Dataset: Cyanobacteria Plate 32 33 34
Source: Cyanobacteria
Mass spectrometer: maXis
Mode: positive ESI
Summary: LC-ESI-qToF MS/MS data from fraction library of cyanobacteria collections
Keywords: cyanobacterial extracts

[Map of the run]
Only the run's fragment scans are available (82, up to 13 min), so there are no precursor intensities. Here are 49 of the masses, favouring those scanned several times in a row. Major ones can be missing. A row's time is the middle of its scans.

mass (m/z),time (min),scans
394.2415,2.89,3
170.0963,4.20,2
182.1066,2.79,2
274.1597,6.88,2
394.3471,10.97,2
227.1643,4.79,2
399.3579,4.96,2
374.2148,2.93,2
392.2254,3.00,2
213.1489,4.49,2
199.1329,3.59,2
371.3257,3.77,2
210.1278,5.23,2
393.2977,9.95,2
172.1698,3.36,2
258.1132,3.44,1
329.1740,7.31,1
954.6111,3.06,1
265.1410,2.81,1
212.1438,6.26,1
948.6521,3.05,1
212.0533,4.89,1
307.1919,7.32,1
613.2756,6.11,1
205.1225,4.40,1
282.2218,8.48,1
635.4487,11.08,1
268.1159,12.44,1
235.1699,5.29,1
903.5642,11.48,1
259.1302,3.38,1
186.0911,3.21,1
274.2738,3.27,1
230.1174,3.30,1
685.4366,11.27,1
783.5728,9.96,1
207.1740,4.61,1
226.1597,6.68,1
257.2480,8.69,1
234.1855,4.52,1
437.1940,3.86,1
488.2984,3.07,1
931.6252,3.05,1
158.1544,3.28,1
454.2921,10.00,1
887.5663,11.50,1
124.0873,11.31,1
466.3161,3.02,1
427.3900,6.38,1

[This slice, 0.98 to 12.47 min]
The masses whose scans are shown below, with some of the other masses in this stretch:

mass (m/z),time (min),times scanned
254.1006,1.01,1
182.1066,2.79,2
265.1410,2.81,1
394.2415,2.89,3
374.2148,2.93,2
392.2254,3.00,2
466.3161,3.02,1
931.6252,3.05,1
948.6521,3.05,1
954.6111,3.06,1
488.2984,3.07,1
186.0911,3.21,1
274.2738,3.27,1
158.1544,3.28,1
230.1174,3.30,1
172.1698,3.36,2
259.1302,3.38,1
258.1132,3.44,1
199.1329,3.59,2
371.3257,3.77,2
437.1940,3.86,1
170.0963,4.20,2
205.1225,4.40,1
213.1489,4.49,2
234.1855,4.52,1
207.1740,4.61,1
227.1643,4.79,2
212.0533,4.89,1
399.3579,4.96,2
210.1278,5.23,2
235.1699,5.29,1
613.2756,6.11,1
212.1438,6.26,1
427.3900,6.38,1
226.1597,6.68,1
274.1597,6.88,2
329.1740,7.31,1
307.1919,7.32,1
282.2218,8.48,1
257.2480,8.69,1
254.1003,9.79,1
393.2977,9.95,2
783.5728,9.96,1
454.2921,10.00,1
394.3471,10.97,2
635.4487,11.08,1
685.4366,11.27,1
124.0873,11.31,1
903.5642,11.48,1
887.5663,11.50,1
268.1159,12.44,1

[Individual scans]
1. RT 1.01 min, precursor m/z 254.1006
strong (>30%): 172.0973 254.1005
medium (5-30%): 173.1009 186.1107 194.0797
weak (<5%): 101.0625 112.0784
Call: Likely formula C10H17NO5 ([M+Na]+, ion C10H17NNaO5+). Likely class: Carboxylic acids and derivatives.
Fragment ions:
172.0973: C8H14NO3+ loss of C2H3NaO2
194.0797: C8H13NNaO3+ loss of C2H4O2
254.1005: precursor
Structure candidates for C10H17NO5 [M+Na]+, most likely first:
2-[acetyl(2-acetyloxyethyl)amino]ethyl acetate, CC(=O)OCCN(CCOC(C)=O)C(C)=O, p=42%
(2-acetamido-3-acetyloxybutyl) acetate, CC(=O)NC(COC(C)=O)C(C)OC(C)=O, p=4%
CC(=O)OCC(COC(C)=O)N(C)C(C)=O (in silico), p=3%
none of these, p=51%

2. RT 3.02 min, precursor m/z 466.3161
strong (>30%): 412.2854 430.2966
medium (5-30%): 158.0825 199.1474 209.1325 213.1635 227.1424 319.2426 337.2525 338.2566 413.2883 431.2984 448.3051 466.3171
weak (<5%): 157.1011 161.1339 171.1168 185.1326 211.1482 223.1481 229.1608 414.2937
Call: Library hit: glycocholic acid; C26H43NO6; [M+H]+; C(=O)(CCC(C)C1CCC2C3C(O)CC4CC(O)CCC4(C)C3CC(O)C12C)NCC(=O)O.
Fragment ions:
157.1011: C12H13+
171.1168: C13H15+
185.1326: C14H17+
199.1474: C15H19+
209.1325: C16H17+
211.1482: C16H19+
213.1635: C16H21+
223.1481: C17H19+
227.1424: C16H19O+
319.2426: C24H31+
337.2525: C24H33O+
412.2854: C26H38NO3+ loss of 3 H2O
430.2966: C26H40NO4+ loss of 2 H2O
448.3051: C26H42NO5+ loss of H2O
466.3171: precursor

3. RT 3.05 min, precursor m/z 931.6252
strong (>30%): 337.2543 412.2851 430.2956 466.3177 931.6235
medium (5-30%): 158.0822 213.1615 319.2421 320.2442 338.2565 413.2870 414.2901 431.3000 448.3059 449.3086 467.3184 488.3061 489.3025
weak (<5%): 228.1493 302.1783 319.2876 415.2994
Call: Appears at about the same time as scan 2, and together they fit one molecule, C26H43NO6, as [M+H]+ there and [2M+H]+ here. That would make the ion C52H87N2O12+.
Fragment ions:
319.2421: C24H31+
337.2543: C24H33O+
412.2851: C26H38NO3+
430.2956: C26H40NO4+
448.3059: C26H42NO5+
466.3177: C26H44NO6+
488.3061: C21H46NO11+
931.6235: precursor

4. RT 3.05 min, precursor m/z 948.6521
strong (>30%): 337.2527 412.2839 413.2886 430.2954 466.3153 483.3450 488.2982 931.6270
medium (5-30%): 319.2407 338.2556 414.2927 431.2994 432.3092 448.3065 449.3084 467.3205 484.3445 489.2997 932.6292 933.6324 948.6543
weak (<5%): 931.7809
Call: Appears at about the same time as scan 2, and the two masses fit one molecule, C26H43NO6, as [M+H]+ there and [2M+NH4]+ here. That would make the ion C52H90N3O12+.
Fragment ions:
319.2407: C24H31+
337.2527: C24H33O+
412.2839: C26H38NO3+
430.2954: C26H40NO4+
448.3065: C26H42NO5+
466.3153: C26H44NO6+
931.6270: C52H87N2O12+ loss of NH3
932.6292: C52H88N2O12+•
948.6543: precursor

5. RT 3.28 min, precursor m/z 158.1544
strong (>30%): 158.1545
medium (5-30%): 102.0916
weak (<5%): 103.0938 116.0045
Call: Likely formula C9H19NO ([M+H]+, ion C9H20NO+).
Fragment ions:
102.0916: C5H12NO+ loss of C4H8
158.1545: precursor
Structure candidates for C9H19NO [M+H]+, most likely first:
N-(2-methylpropyl)pentanamide, CCCCC(=O)NCC(C)C, p=6%
N,N-dibutylformamide, CCCCN(C=O)CCCC, p=3%
3-methyl-N-(2-methylpropyl)butanamide, CC(C)CNC(=O)CC(C)C, p=3%
none of these, p=88%

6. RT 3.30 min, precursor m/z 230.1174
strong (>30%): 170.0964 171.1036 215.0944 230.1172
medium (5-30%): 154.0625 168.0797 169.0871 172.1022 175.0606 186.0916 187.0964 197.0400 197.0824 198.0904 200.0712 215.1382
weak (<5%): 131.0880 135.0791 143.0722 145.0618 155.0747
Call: Likely formula C14H15NO2 ([M+H]+, ion C14H16NO2+).
Fragment ions:
168.0797: C12H10N+ loss of C2H6O2
170.0964: C12H12N+ loss of C2H4O2
171.1036: C12H13N+•
186.0916: C12H12NO+ loss of C2H4O
197.0824: C13H11NO+•
198.0904: C13H12NO+ loss of CH4O
200.0712: C12H10NO2+ loss of C2H6
215.0944: C13H13NO2+•
230.1172: precursor

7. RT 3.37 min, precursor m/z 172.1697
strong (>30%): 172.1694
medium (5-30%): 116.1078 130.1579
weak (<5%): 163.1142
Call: Likely formula C10H21NO ([M+H]+, ion C10H22NO+). Likely class: Carboxylic acids and derivatives.
Fragment ions:
116.1078: C6H14NO+ loss of C4H8
130.1579: C8H20N+ loss of C2H2O
172.1694: precursor
Structure candidates for C10H21NO [M+H]+, most likely first:
N,N-Dibutylacetamide, CCCCN(CCCC)C(C)=O, p=38%
none of these, p=62%

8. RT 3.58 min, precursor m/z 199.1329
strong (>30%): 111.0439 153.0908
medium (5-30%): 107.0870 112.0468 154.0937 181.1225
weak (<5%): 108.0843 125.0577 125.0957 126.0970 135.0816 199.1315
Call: Likely formula C11H18O3 ([M+H]+, ion C11H19O3+).
Fragment ions:
111.0439: C6H7O2+ loss of C5H12O
125.0957: C8H13O+ loss of C3H6O2
153.0908: C9H13O2+ loss of C2H6O
181.1225: C11H17O2+ loss of H2O
199.1315: precursor

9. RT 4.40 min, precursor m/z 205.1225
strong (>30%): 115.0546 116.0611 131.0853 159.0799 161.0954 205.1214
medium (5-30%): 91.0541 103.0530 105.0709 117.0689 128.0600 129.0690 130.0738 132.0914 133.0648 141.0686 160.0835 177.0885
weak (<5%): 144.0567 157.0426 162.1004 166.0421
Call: The ion is C13H17O2+.
Fragment ions:
91.0541: C7H7+ loss of C6H10O2
105.0709: C8H9+ loss of C5H8O2
115.0546: C9H7+ loss of C4H10O2
116.0611: C9H8+•
117.0689: C9H9+ loss of C4H8O2
129.0690: C10H9+ loss of C3H8O2
131.0853: C10H11+ loss of C3H6O2
133.0648: C9H9O+ loss of C4H8O
159.0799: C11H11O+ loss of C2H6O
161.0954: C11H13O+ loss of C2H4O
205.1214: precursor

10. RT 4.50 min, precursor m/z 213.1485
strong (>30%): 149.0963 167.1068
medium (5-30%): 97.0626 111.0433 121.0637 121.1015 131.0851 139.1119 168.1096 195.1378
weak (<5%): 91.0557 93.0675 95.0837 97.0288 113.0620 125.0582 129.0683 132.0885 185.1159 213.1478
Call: The ion is C12H21O3+.
Fragment ions:
97.0288: C5H5O2+ loss of C7H16O
111.0433: C6H7O2+ loss of C6H14O
121.1015: C9H13+ loss of C3H8O3
131.0851: C10H11+
139.1119: C9H15O+ loss of C3H6O2
149.0963: C10H13O+
167.1068: C10H15O2+ loss of C2H6O
195.1378: C12H19O2+ loss of H2O
213.1478: precursor

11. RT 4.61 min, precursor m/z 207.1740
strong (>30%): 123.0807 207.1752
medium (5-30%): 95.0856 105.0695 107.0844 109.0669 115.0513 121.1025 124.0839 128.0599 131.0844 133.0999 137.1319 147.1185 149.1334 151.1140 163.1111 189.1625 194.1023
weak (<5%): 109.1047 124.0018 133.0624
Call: The ion is C14H23O+.
Fragment ions:
95.0856: C7H11+ loss of C7H12O
105.0695: C8H9+ loss of C6H14O
107.0844: C8H11+ loss of C6H12O
123.0807: C8H11O+ loss of C6H12
137.1319: C10H17+ loss of C4H6O
149.1334: C11H17+ loss of C3H6O
163.1111: C11H15O+ loss of C3H8
189.1625: C14H21+ loss of H2O
207.1752: precursor
Structure candidates for C14H22O [M+H]+, most likely first:
Cashmeran, CC1C(C)(C)C2=C(C(=O)CCC2)C1(C)C, p=5%
CC(C)C1CCC(C)C2CCC(=O)C=C12, p=5%
delta-Methylionone, CC(=O)C(C)=CC1=C(C)CCCC1(C)C, p=4%
none of these, p=86%

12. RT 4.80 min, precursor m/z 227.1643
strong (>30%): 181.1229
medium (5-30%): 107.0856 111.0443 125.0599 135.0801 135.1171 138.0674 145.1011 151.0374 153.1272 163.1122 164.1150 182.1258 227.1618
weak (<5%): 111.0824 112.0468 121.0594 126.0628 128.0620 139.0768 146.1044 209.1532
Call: Likely formula C13H22O3 ([M+H]+, ion C13H23O3+).
Fragment ions:
107.0856: C8H11+ loss of C5H12O3
111.0443: C6H7O2+ loss of C7H16O
125.0599: C7H9O2+ loss of C6H14O
135.1171: C10H15+ loss of C3H8O3
145.1011: C11H13+
153.1272: C10H17O+ loss of C3H6O2
163.1122: C11H15O+
181.1229: C11H17O2+ loss of C2H6O
209.1532: C13H21O2+ loss of H2O
227.1618: precursor

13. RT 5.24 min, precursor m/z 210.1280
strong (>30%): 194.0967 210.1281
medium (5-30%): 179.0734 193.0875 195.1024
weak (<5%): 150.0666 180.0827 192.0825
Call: Likely formula C15H15N ([M+H]+, ion C15H16N+).
Fragment ions:
194.0967: C14H12N+ loss of CH4
210.1281: precursor
Structure candidates for C15H15N [M+H]+, most likely first:
9,9-dimethyl-10H-acridine, CC1(C)c2ccccc2Nc2ccccc21, p=23%
1,1,2-Trimethyl-1H-benzo[e]indole, CC1=Nc2ccc3ccccc3c2C1(C)C, p=5%
none of these, p=72%

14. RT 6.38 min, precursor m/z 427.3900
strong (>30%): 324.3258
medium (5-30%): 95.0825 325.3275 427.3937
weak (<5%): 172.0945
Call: The ion is C25H51N2O3+.
Fragment ions:
324.3258: C21H42NO+ loss of C4H9NO2
427.3937: precursor
Structure candidates for C25H50N2O3 [M+H]+, most likely first:
carboxymethyl-dimethyl-[3-(octadecanoylamino)propyl]azanium, CCCCCCCCCCCCCCCCCC(=O)NCCC[N+](C)(C)CC(=O)[O-], p=48%
CC(C)CCCCCCCCCCCCCCC(=O)NCCC[N+](C)(C)CC(=O)[O-], p=4%
CCCCCCCCCC(CCCCCCC)C([O-])=NCCC[N+](C)(C)CC(=O)O, p=3%
none of these, p=45%

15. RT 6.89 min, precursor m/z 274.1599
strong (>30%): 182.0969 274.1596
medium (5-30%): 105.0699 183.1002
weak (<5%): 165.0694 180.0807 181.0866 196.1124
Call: Likely formula C20H19N ([M+H]+, ion C20H20N+). Likely class: Benzene and substituted derivatives.
Fragment ions:
105.0699: C8H9+ loss of C12H11N
165.0694: C13H9+ loss of C7H11N
182.0969: C13H12N+ loss of C7H8
274.1596: precursor

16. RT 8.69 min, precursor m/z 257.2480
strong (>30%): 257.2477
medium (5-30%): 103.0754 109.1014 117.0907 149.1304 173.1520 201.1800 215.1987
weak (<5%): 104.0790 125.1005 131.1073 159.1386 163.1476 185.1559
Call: Likely formula C16H32O2 ([M+H]+, ion C16H33O2+).

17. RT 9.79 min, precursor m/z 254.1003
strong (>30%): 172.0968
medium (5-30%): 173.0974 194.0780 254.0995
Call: Likely formula C10H17NO5 ([M+Na]+, ion C10H17NNaO5+). Likely class: Carboxylic acids and derivatives.
Fragment ions:
172.0968: C8H14NO3+ loss of C2H3NaO2
194.0780: C8H13NNaO3+ loss of C2H4O2
254.0995: precursor
Structure candidates for C10H17NO5 [M+Na]+, most likely first:
2-[acetyl(2-acetyloxyethyl)amino]ethyl acetate, CC(=O)OCCN(CCOC(C)=O)C(C)=O, p=42%
(2-acetamido-3-acetyloxybutyl) acetate, CC(=O)NC(COC(C)=O)C(C)OC(C)=O, p=4%
CC(=O)OCC(COC(C)=O)N(C)C(C)=O (in silico), p=3%
none of these, p=51%

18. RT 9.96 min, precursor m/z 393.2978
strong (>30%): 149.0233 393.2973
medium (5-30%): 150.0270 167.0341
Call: Likely formula C22H42O4 ([M+Na]+, ion C22H42NaO4+).

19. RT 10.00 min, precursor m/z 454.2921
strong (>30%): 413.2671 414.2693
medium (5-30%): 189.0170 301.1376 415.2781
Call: Candidate ion formulas, none certain: C23H40N3O6+, score 0.14. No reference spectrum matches.

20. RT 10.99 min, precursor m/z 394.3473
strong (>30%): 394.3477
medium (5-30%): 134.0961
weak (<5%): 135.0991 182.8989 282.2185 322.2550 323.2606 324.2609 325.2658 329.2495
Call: Likely DODPA, CC(C)(C)CC(C)(C)c1ccc(Nc2ccc(C(C)(C)CC(C)(C)C)cc2)cc1 (C28H43N, [M+H]+). Likely class: Benzene and substituted derivatives. This scan alone may not settle the call.
Fragment ions:
134.0961: C9H12N+
323.2606: C23H33N+•
394.3477: precursor
Structure candidates for C28H43N [M+H]+, most likely first:
DODPA, CC(C)(C)CC(C)(C)c1ccc(Nc2ccc(C(C)(C)CC(C)(C)C)cc2)cc1, p=76%
CCC(C)CC(C)(C)c1ccc(Nc2ccc(C(C)(C)CC(C)(C)C)cc2)cc1, p=7%
none of these, p=17%

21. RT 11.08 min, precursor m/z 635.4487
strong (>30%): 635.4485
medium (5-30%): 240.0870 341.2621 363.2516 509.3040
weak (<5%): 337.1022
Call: The ion is C35H64NaO8+. This scan alone may not settle the call.

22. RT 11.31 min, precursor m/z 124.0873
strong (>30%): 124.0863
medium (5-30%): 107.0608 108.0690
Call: Likely formula C6H9N3 ([M+H]+, ion C6H10N3+).
Fragment ions:
107.0608: C6H7N2+ loss of NH3
108.0690: C6H8N2+•
124.0863: precursor
Structure candidates for C6H9N3 [M+H]+, most likely first:
benzene-1,2,4-triamine, Nc1ccc(N)c(N)c1, p=12%
benzene-1,3,5-triamine, Nc1cc(N)cc(N)c1, p=11%
benzene-1,2,3-triamine, Nc1cccc(N)c1N, p=3%
none of these, p=74%

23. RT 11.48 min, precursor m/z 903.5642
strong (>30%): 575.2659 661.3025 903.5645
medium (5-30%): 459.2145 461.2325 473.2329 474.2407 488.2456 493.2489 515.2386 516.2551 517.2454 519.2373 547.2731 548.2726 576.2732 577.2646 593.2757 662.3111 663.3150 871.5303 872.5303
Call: Best ion formula, uncertain: C55H75N4O7+. This scan alone may not settle the call.
Fragment ions:
515.2386: C30H33N3O5+•
516.2551: C35H34NO3+
547.2731: C34H35N4O3+
548.2726: C31H38N3O6+
575.2659: C35H35N4O4+
577.2646: C31H37N4O7+
593.2757: C35H37N4O5+
661.3025: C39H41N4O6+
662.3111: C41H44NO7+
903.5645: precursor

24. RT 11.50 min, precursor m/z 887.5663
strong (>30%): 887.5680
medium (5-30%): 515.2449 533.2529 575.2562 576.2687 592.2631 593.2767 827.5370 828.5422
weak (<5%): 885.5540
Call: Best ion formula, uncertain: C55H75N4O6+. This scan alone may not settle the call.
Fragment ions:
533.2529: C33H33N4O3+
575.2562: C36H35N2O5+
593.2767: C35H37N4O5+
827.5370: C54H71N2O5+ loss of CH4N2O
828.5422: C54H72N2O5+•
887.5680: precursor

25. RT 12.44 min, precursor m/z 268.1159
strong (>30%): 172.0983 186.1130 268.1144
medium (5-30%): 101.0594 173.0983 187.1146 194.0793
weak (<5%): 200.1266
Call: Likely formula C11H19NO5 ([M+Na]+, ion C11H19NNaO5+). Likely class: Carboxylic acids and derivatives.
Fragment ions:
101.0594: C5H9O2+ loss of C6H10NNaO3
186.1130: C9H16NO3+ loss of C2H3NaO2
194.0793: C8H13NNaO3+ loss of C3H6O2
268.1144: precursor
Structure candidates for C11H19NO5 [M+Na]+, most likely first:
CCC(=O)OCCN(CCOC(C)=O)C(C)=O (in silico), p=11%
2-[formyl(2-propanoyloxyethyl)amino]ethyl propanoate, CCC(=O)OCCN(C=O)CCOC(=O)CC, p=9%
none of these, p=80%

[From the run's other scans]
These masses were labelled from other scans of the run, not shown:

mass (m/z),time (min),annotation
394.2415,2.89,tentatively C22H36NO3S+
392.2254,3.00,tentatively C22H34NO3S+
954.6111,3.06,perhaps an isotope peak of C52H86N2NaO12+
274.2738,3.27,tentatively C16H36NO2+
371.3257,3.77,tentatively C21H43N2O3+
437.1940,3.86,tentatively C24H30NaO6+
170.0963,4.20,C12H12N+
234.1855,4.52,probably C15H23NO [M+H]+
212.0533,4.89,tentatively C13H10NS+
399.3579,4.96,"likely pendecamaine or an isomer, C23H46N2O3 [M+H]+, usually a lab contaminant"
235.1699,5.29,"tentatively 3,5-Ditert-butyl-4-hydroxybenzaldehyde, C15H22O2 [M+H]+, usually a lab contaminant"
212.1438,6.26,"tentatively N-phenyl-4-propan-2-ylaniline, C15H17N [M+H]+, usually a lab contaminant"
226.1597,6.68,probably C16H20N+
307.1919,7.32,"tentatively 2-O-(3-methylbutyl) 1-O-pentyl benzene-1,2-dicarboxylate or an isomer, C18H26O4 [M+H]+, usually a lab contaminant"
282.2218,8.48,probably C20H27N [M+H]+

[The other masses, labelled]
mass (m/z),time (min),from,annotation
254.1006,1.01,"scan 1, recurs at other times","probably C10H17NO5 [M+Na]+ (perhaps background, or a peak's tail)"
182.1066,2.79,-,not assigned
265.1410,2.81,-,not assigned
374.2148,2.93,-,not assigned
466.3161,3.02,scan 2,"putatively glycocholic acid, C26H43NO6 [M+H]+"
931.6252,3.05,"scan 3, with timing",probably [2M+H]+ of the molecule that gives 466.3161 (putatively glycocholic acid)
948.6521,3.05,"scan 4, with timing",probably [2M+NH4]+ of the molecule that gives 466.3161 (putatively glycocholic acid)
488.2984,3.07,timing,probably [M+Na]+ of the molecule that gives 466.3161 (putatively glycocholic acid)
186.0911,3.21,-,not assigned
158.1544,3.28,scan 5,probably C9H19NO [M+H]+
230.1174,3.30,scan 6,probably C14H15NO2 [M+H]+
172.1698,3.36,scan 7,probably C10H21NO [M+H]+
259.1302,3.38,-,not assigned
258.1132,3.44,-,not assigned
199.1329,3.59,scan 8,probably C11H18O3 [M+H]+
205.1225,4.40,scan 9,C13H17O2+
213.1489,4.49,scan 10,C12H21O3+
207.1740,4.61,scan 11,C14H23O+
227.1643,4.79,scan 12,probably C13H22O3 [M+H]+
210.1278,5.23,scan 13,probably C15H15N [M+H]+
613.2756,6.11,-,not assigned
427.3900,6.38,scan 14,C25H51N2O3+
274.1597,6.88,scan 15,probably C20H19N [M+H]+
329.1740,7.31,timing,"probably [M+Na]+ of the molecule that gives 307.1919 (C18H26O4), usually a lab contaminant"
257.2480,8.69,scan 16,probably C16H32O2 [M+H]+
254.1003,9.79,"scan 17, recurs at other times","probably C10H17NO5 [M+Na]+ (perhaps background, or a peak's tail)"
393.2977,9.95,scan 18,probably C22H42O4 [M+Na]+
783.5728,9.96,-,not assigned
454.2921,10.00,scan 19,not assigned
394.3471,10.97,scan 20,"likely DODPA, C28H43N [M+H]+, usually a lab contaminant"
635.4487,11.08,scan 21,probably C35H64NaO8+
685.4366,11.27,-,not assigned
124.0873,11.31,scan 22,probably C6H9N3 [M+H]+
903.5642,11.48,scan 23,tentatively C55H75N4O7+
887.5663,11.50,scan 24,tentatively C55H75N4O6+
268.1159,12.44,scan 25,probably C11H19NO5 [M+Na]+

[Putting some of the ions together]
- At 3.02 min, 4 masses probably come from one molecule, putatively glycocholic acid (C26H43NO6): 466.3161 [M+H]+, 488.2984 [M+Na]+, 931.6252 [2M+H]+ and 948.6521 [2M+NH4]+.
- At 7.32 min, 2 masses probably come from one molecule, tentatively 2-O-(3-methylbutyl) 1-O-pentyl benzene-1,2-dicarboxylate or an isomer (C18H26O4), usually a lab contaminant: 307.1919 [M+H]+ and 329.1740 [M+Na]+.